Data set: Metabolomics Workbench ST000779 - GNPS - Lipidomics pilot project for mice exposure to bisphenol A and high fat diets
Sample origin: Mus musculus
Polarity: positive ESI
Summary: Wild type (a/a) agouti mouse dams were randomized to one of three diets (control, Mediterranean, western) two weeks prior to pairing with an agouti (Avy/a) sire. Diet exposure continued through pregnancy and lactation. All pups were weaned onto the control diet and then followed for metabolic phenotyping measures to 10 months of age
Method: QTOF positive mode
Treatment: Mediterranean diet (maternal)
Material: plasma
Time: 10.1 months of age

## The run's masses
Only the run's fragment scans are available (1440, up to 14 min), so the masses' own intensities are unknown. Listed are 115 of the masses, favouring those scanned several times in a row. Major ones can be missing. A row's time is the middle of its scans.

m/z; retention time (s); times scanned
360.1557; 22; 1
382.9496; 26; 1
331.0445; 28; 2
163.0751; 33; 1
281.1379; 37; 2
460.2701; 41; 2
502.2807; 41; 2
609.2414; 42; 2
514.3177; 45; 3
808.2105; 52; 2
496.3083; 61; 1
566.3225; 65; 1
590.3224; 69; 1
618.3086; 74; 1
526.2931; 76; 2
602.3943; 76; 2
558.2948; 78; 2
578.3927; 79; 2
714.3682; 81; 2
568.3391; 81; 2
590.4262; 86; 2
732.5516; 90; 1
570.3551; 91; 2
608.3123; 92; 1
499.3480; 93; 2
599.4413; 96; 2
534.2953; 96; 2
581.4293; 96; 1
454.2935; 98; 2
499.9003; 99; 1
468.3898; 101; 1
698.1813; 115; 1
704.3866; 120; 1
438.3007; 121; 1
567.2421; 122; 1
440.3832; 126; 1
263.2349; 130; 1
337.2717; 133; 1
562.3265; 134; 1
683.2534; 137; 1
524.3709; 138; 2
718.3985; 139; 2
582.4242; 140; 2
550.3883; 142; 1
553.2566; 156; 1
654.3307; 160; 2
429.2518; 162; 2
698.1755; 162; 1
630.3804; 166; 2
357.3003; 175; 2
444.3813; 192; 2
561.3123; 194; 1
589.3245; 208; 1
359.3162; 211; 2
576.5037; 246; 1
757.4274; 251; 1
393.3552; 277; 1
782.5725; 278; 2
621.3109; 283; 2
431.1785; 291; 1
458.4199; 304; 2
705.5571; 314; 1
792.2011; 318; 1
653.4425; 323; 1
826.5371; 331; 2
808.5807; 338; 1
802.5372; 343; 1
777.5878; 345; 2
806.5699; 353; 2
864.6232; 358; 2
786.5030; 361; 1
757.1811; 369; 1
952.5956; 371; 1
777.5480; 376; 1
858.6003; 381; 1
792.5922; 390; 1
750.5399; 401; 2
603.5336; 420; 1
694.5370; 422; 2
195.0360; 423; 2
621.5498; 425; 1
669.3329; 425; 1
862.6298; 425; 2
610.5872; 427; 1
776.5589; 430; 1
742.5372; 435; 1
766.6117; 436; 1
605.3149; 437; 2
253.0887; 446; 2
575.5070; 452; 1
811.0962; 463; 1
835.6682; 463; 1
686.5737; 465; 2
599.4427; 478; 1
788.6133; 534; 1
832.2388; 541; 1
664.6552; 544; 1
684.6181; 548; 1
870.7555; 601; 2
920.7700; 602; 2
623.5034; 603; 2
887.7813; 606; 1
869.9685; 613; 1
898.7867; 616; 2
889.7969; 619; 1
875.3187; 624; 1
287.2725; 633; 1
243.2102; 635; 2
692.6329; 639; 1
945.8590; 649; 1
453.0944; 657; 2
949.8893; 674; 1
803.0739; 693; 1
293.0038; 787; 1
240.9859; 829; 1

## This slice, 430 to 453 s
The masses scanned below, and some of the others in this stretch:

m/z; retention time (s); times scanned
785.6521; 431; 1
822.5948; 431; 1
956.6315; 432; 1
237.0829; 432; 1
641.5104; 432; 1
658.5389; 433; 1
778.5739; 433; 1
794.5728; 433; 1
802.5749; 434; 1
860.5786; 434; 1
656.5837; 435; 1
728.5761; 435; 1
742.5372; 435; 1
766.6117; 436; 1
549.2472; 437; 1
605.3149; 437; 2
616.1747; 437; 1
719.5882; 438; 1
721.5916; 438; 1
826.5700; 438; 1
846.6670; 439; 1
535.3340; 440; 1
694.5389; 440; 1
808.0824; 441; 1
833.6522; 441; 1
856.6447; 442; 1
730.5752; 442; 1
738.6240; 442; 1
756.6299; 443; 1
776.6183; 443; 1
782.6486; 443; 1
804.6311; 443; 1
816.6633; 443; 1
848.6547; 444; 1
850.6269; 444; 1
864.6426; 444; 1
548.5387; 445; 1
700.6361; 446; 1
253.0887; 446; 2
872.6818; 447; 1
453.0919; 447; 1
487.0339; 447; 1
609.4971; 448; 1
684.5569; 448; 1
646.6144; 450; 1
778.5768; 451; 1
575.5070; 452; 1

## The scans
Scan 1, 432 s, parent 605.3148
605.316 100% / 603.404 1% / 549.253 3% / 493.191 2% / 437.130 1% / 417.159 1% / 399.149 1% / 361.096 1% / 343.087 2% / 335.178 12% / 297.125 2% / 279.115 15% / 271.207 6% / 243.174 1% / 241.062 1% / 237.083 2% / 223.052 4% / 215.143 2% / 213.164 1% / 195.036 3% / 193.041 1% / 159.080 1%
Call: Formula C33H50O6P2, ion [M+H]+. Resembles Bis (2,4-di-tert-butylphenyl) pentaerythritol diphosphite (CC(C)(C)c1ccc(OP2OCC3(CO2)COP(Oc2ccc(C(C)(C)C)cc2C(C)(C)C)OC3)c(C(C)(C)C)c1) but not peak for peak; possibly an isomer.
Annotated peaks:
  159.080 C11H11O+
  213.164 C16H21+
  215.143 C15H19O+
  223.052 C11H12O3P+
  243.174 C17H23O+
  271.207 C19H27O+
  279.115 C15H20O3P+
  335.178 C19H28O3P+
  605.316 C33H51O6P2+ precursor

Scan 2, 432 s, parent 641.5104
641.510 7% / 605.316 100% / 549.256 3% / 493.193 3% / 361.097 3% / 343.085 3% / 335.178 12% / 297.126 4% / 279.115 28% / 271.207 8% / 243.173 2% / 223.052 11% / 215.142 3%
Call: Tentative composition C41H69O5+. Another ion of the same compound would help confirm this. Some main peaks are unassigned, so the spectrum may be mixed.

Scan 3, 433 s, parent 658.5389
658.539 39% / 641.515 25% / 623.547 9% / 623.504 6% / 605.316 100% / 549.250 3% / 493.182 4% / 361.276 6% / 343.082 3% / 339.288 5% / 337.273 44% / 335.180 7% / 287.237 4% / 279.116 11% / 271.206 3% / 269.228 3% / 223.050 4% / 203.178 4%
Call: Fragments are those of a diacylglycerol. Mass fits DG 18:2_20:4, C41H68O5, as [M+NH4]+. Double-bond positions are not determined.
Annotated peaks:
  287.237 C20H31O+
  337.273 C21H37O3+
  339.288 C21H39O3+
  361.276 C23H37O3+
  623.504 C41H67O4+ (loss of H2O + NH3)
  641.515 C41H69O5+ (loss of NH3)
  658.539 C41H72NO5+ precursor

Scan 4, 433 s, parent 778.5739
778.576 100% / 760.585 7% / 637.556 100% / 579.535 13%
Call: The ion is C45H81NO7P+.
Annotated peaks:
  579.535 C37H71O4+
  637.556 C43H73O3+
  778.576 C45H81NO7P+ precursor

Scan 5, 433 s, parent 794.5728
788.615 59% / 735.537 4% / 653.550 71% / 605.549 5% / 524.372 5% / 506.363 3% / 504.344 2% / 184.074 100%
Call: The ion is C45H81NO8P+.

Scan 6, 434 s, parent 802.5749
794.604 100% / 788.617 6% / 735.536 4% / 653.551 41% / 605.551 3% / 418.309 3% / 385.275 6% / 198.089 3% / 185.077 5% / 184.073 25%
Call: Tentative composition C47H81NO7P+.

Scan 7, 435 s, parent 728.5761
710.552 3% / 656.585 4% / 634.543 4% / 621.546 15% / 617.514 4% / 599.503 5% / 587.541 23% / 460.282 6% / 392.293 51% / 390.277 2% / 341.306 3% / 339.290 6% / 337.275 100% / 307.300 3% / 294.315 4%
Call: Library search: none. Formula candidates: C40H78N3O8+, score 0.15.

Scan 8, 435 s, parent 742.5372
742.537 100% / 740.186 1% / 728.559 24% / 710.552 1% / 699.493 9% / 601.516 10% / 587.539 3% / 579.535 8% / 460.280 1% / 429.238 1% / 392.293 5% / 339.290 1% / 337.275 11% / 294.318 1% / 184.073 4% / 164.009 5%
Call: Tentative composition C39H78NNaO8P+. Another ion of the same compound would help confirm this.
Annotated peaks:
  164.009 C2H8NNaO4P+
  337.275 C21H37O3+
  587.539 C37H72NaO3+
  601.516 C37H70NaO4+
  699.493 C37H73NaO8P+ (loss of C2H5N)
  742.537 C39H78NNaO8P+ precursor

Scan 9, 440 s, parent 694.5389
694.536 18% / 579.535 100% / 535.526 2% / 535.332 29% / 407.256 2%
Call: Tentative composition C37H77NO8P+.

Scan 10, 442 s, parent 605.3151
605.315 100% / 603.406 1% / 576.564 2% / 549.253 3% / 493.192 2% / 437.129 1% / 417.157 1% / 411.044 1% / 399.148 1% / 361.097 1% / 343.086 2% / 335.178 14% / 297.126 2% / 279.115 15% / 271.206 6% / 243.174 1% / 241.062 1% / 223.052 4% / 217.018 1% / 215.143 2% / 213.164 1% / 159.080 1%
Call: Level 3: C33H50O6P2 | [M+H]+ | Bis (2,4-di-tert-butylphenyl) pentaerythritol diphosphite or isomer | CC(C)(C)c1ccc(OP2OCC3(CO2)COP(Oc2ccc(C(C)(C)C)cc2C(C)(C)C)OC3)c(C(C)(C)C)c1.
Annotated peaks:
  159.080 C11H11O+
  213.164 C16H21+
  215.143 C15H19O+
  223.052 C11H12O3P+
  243.174 C17H23O+
  271.206 C19H27O+
  279.115 C15H20O3P+
  335.178 C19H28O3P+
  605.315 C33H51O6P2+ precursor

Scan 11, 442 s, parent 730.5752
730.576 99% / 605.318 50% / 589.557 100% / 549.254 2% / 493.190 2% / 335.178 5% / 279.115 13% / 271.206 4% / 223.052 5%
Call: Tentative composition C41H81NO7P+.
Annotated peaks:
  223.052 C11H12O3P+
  279.115 C15H20O3P+
  589.557 C39H73O3+
  730.576 C41H81NO7P+ precursor

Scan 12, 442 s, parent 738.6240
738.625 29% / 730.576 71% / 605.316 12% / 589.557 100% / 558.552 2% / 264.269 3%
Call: A weak lead: HexCer 38:1;O2, C44H85NO8, [M+H-H2O]+. Another ion of the same compound would help confirm this.
Annotated peaks:
  589.557 C39H73O3+
  738.625 C44H84NO7+ precursor

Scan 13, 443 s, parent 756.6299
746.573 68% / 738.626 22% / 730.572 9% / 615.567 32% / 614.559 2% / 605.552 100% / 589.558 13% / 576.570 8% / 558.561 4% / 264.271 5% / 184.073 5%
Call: Appears at about the same time as scan 12, and together they fit one molecule, C44H85NO8, as [M+H-H2O]+ there and [M+H]+ here. The ion is then C44H86NO8+.
Annotated peaks:
  576.570 C38H74NO2+
  589.558 C39H73O3+
  605.552 C39H73O4+
  738.626 C44H84NO7+ (loss of H2O)

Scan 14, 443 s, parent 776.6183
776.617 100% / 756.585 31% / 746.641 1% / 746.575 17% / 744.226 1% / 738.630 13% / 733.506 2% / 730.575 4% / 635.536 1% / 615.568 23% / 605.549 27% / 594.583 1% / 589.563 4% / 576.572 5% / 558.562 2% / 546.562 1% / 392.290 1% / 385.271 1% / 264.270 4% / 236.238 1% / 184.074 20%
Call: phosphatidylcholine; PC 35:0; C43H86NO8P; [M+H]+. Sum composition; the individual chains are not resolved.
Annotated peaks:
  184.074 C5H15NO4P+
  264.270 C18H34N+
  558.562 C38H72NO+
  576.572 C38H74NO2+
  589.563 C42H71N+•
  594.583 C38H76NO3+
  605.549 C39H73O4+
  730.575 C41H81NO7P+ (loss of C2H6O)
  746.575 C41H81NO8P+ (loss of C2H6)
  776.617 C43H87NO8P+ precursor

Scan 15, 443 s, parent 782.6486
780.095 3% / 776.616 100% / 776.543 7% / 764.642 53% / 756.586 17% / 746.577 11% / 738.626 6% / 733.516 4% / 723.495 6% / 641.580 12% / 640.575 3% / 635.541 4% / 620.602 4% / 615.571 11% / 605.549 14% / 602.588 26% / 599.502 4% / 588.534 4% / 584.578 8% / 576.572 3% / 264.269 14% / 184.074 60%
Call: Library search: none. No formula scored well. Neutral losses: H2O to 764.642, C6H12O6 to 602.588.

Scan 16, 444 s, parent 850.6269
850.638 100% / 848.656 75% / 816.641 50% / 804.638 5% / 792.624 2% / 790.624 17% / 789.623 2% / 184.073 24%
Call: Tentative composition C49H89NO8P+. This scan alone may not settle the call.

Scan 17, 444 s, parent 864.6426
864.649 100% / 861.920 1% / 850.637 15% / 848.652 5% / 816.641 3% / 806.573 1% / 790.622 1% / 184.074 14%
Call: Tentative composition C50H91NO8P+. This scan alone may not settle the call.
Annotated peaks:
  184.074 C5H15NO4P+
  806.573 C46H81NO8P+ (loss of C4H10)
  850.637 C49H89NO8P+ (loss of CH2)
  864.649 C50H91NO8P+ precursor

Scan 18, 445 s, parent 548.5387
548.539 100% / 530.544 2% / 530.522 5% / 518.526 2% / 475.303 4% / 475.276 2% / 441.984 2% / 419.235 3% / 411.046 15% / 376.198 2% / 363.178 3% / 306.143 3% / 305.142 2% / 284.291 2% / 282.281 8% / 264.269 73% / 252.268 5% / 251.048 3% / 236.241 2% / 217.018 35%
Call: Tentative composition C36H70NO2+.
Annotated peaks:
  252.268 C17H34N+
  264.269 C18H34N+
  282.281 C18H36NO+
  548.539 C36H70NO2+ precursor

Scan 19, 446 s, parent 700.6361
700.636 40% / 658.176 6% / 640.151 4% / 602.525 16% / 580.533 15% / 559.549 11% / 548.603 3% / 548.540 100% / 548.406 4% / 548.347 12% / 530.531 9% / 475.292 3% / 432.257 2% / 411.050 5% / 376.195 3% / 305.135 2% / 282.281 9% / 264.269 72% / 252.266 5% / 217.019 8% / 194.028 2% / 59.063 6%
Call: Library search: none. Formula candidates: C44H82N3O3+, score 0.45.

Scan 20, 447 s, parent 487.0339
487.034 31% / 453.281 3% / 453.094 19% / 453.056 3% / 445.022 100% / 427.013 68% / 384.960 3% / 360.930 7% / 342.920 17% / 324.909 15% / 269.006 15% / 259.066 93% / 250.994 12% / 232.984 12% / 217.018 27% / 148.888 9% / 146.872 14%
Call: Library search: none. No formula scored well. Neutral losses: C2H2O to 445.022, C2H4O2 to 427.013.

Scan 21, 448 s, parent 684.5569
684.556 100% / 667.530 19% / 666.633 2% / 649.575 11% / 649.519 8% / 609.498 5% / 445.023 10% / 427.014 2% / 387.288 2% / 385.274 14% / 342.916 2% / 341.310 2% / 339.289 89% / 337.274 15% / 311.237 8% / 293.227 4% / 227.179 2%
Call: The fragments point to diacylglycerol: DG 18:1_22:6, C43H70O5, [M+NH4]+.
Annotated peaks:
  293.227 C22H29+
  311.237 C22H31O+
  337.274 C21H37O3+
  339.289 C21H39O3+
  385.274 C25H37O3+
  649.519 C43H69O4+ (loss of H2O + NH3)
  667.530 C43H71O5+ (loss of NH3)
  684.556 C43H74NO5+ precursor

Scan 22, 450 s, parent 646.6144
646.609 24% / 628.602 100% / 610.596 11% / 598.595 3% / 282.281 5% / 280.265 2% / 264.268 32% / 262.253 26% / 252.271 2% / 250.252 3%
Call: Lipid: Cer 42:3;O2 (C42H79NO3, [M+H]+).
Annotated peaks:
  262.253 C18H32N+
  264.268 C18H34N+
  282.281 C18H36NO+
  610.596 C42H76NO+ (loss of 2 H2O)
  628.602 C42H78NO2+ (loss of H2O)
  646.609 C42H80NO3+ precursor

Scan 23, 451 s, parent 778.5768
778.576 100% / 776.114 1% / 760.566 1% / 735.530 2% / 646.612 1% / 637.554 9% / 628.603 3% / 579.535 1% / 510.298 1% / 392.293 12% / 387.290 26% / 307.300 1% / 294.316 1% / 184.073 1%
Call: The ion is C45H81NO7P+. Class: Glycerophospholipids.
Annotated peaks:
  184.073 C5H15NO4P+
  387.290 C25H39O3+
  510.298 C27H45NO6P+
  628.603 C42H78NO2+
  735.530 C43H76O7P+ (loss of C2H5N)
  778.576 C45H81NO7P+ precursor

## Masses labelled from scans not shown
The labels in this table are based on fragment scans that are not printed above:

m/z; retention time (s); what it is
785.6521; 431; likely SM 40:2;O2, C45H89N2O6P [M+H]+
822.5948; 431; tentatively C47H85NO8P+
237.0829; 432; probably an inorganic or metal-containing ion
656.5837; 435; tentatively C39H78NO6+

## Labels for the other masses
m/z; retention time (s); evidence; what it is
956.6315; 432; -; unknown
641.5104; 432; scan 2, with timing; probably [M+H]+ of the molecule that gives 658.5389 (DG 18:2_20:4)
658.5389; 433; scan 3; DG 18:2_20:4, C41H68O5 [M+NH4]+
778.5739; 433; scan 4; C45H81NO7P+
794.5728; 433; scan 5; probably C45H81NO8P+
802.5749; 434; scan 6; tentatively C47H81NO7P+
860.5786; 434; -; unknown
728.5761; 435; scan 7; unknown
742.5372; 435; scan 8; tentatively C39H78NNaO8P+
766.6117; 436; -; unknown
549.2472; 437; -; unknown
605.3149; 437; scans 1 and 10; tentatively Bis (2,4-di-tert-butylphenyl) pentaerythritol diphosphite or an isomer, C33H50O6P2 [M+H]+, usually a lab contaminant
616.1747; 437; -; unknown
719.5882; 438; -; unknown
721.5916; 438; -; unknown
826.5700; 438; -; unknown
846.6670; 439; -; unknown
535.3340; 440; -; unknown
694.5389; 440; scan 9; tentatively C37H77NO8P+
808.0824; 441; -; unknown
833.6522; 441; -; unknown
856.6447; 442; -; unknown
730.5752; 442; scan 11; tentatively C41H81NO7P+
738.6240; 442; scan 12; tentatively HexCer 38:1;O2, C44H85NO8 [M+H-H2O]+
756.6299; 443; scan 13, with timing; probably [M+H]+ of the molecule that gives 738.6240 (tentatively HexCer 38:1;O2)
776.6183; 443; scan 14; PC 35:0, C43H86NO8P [M+H]+
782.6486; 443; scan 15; unknown
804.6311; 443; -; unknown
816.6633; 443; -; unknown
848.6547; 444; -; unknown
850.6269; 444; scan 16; tentatively C49H89NO8P+
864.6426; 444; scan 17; tentatively C50H91NO8P+
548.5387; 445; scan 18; tentatively C36H70NO2+
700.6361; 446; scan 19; unknown
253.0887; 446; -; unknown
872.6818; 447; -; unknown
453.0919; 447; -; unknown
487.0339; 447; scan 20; unknown
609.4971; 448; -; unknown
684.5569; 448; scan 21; DG 18:1_22:6, C43H70O5 [M+NH4]+
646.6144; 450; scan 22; Cer 42:3;O2, C42H79NO3 [M+H]+
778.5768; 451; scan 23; C45H81NO7P+
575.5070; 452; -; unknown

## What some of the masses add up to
- At 433 s, 2 masses probably come from one molecule, DG 18:2_20:4 (C41H68O5): 658.5389 [M+NH4]+ and 641.5104 [M+H]+.
- At 442 s, 2 masses probably come from one molecule, tentatively HexCer 38:1;O2 (C44H85NO8): 738.6240 [M+H-H2O]+ and 756.6299 [M+H]+.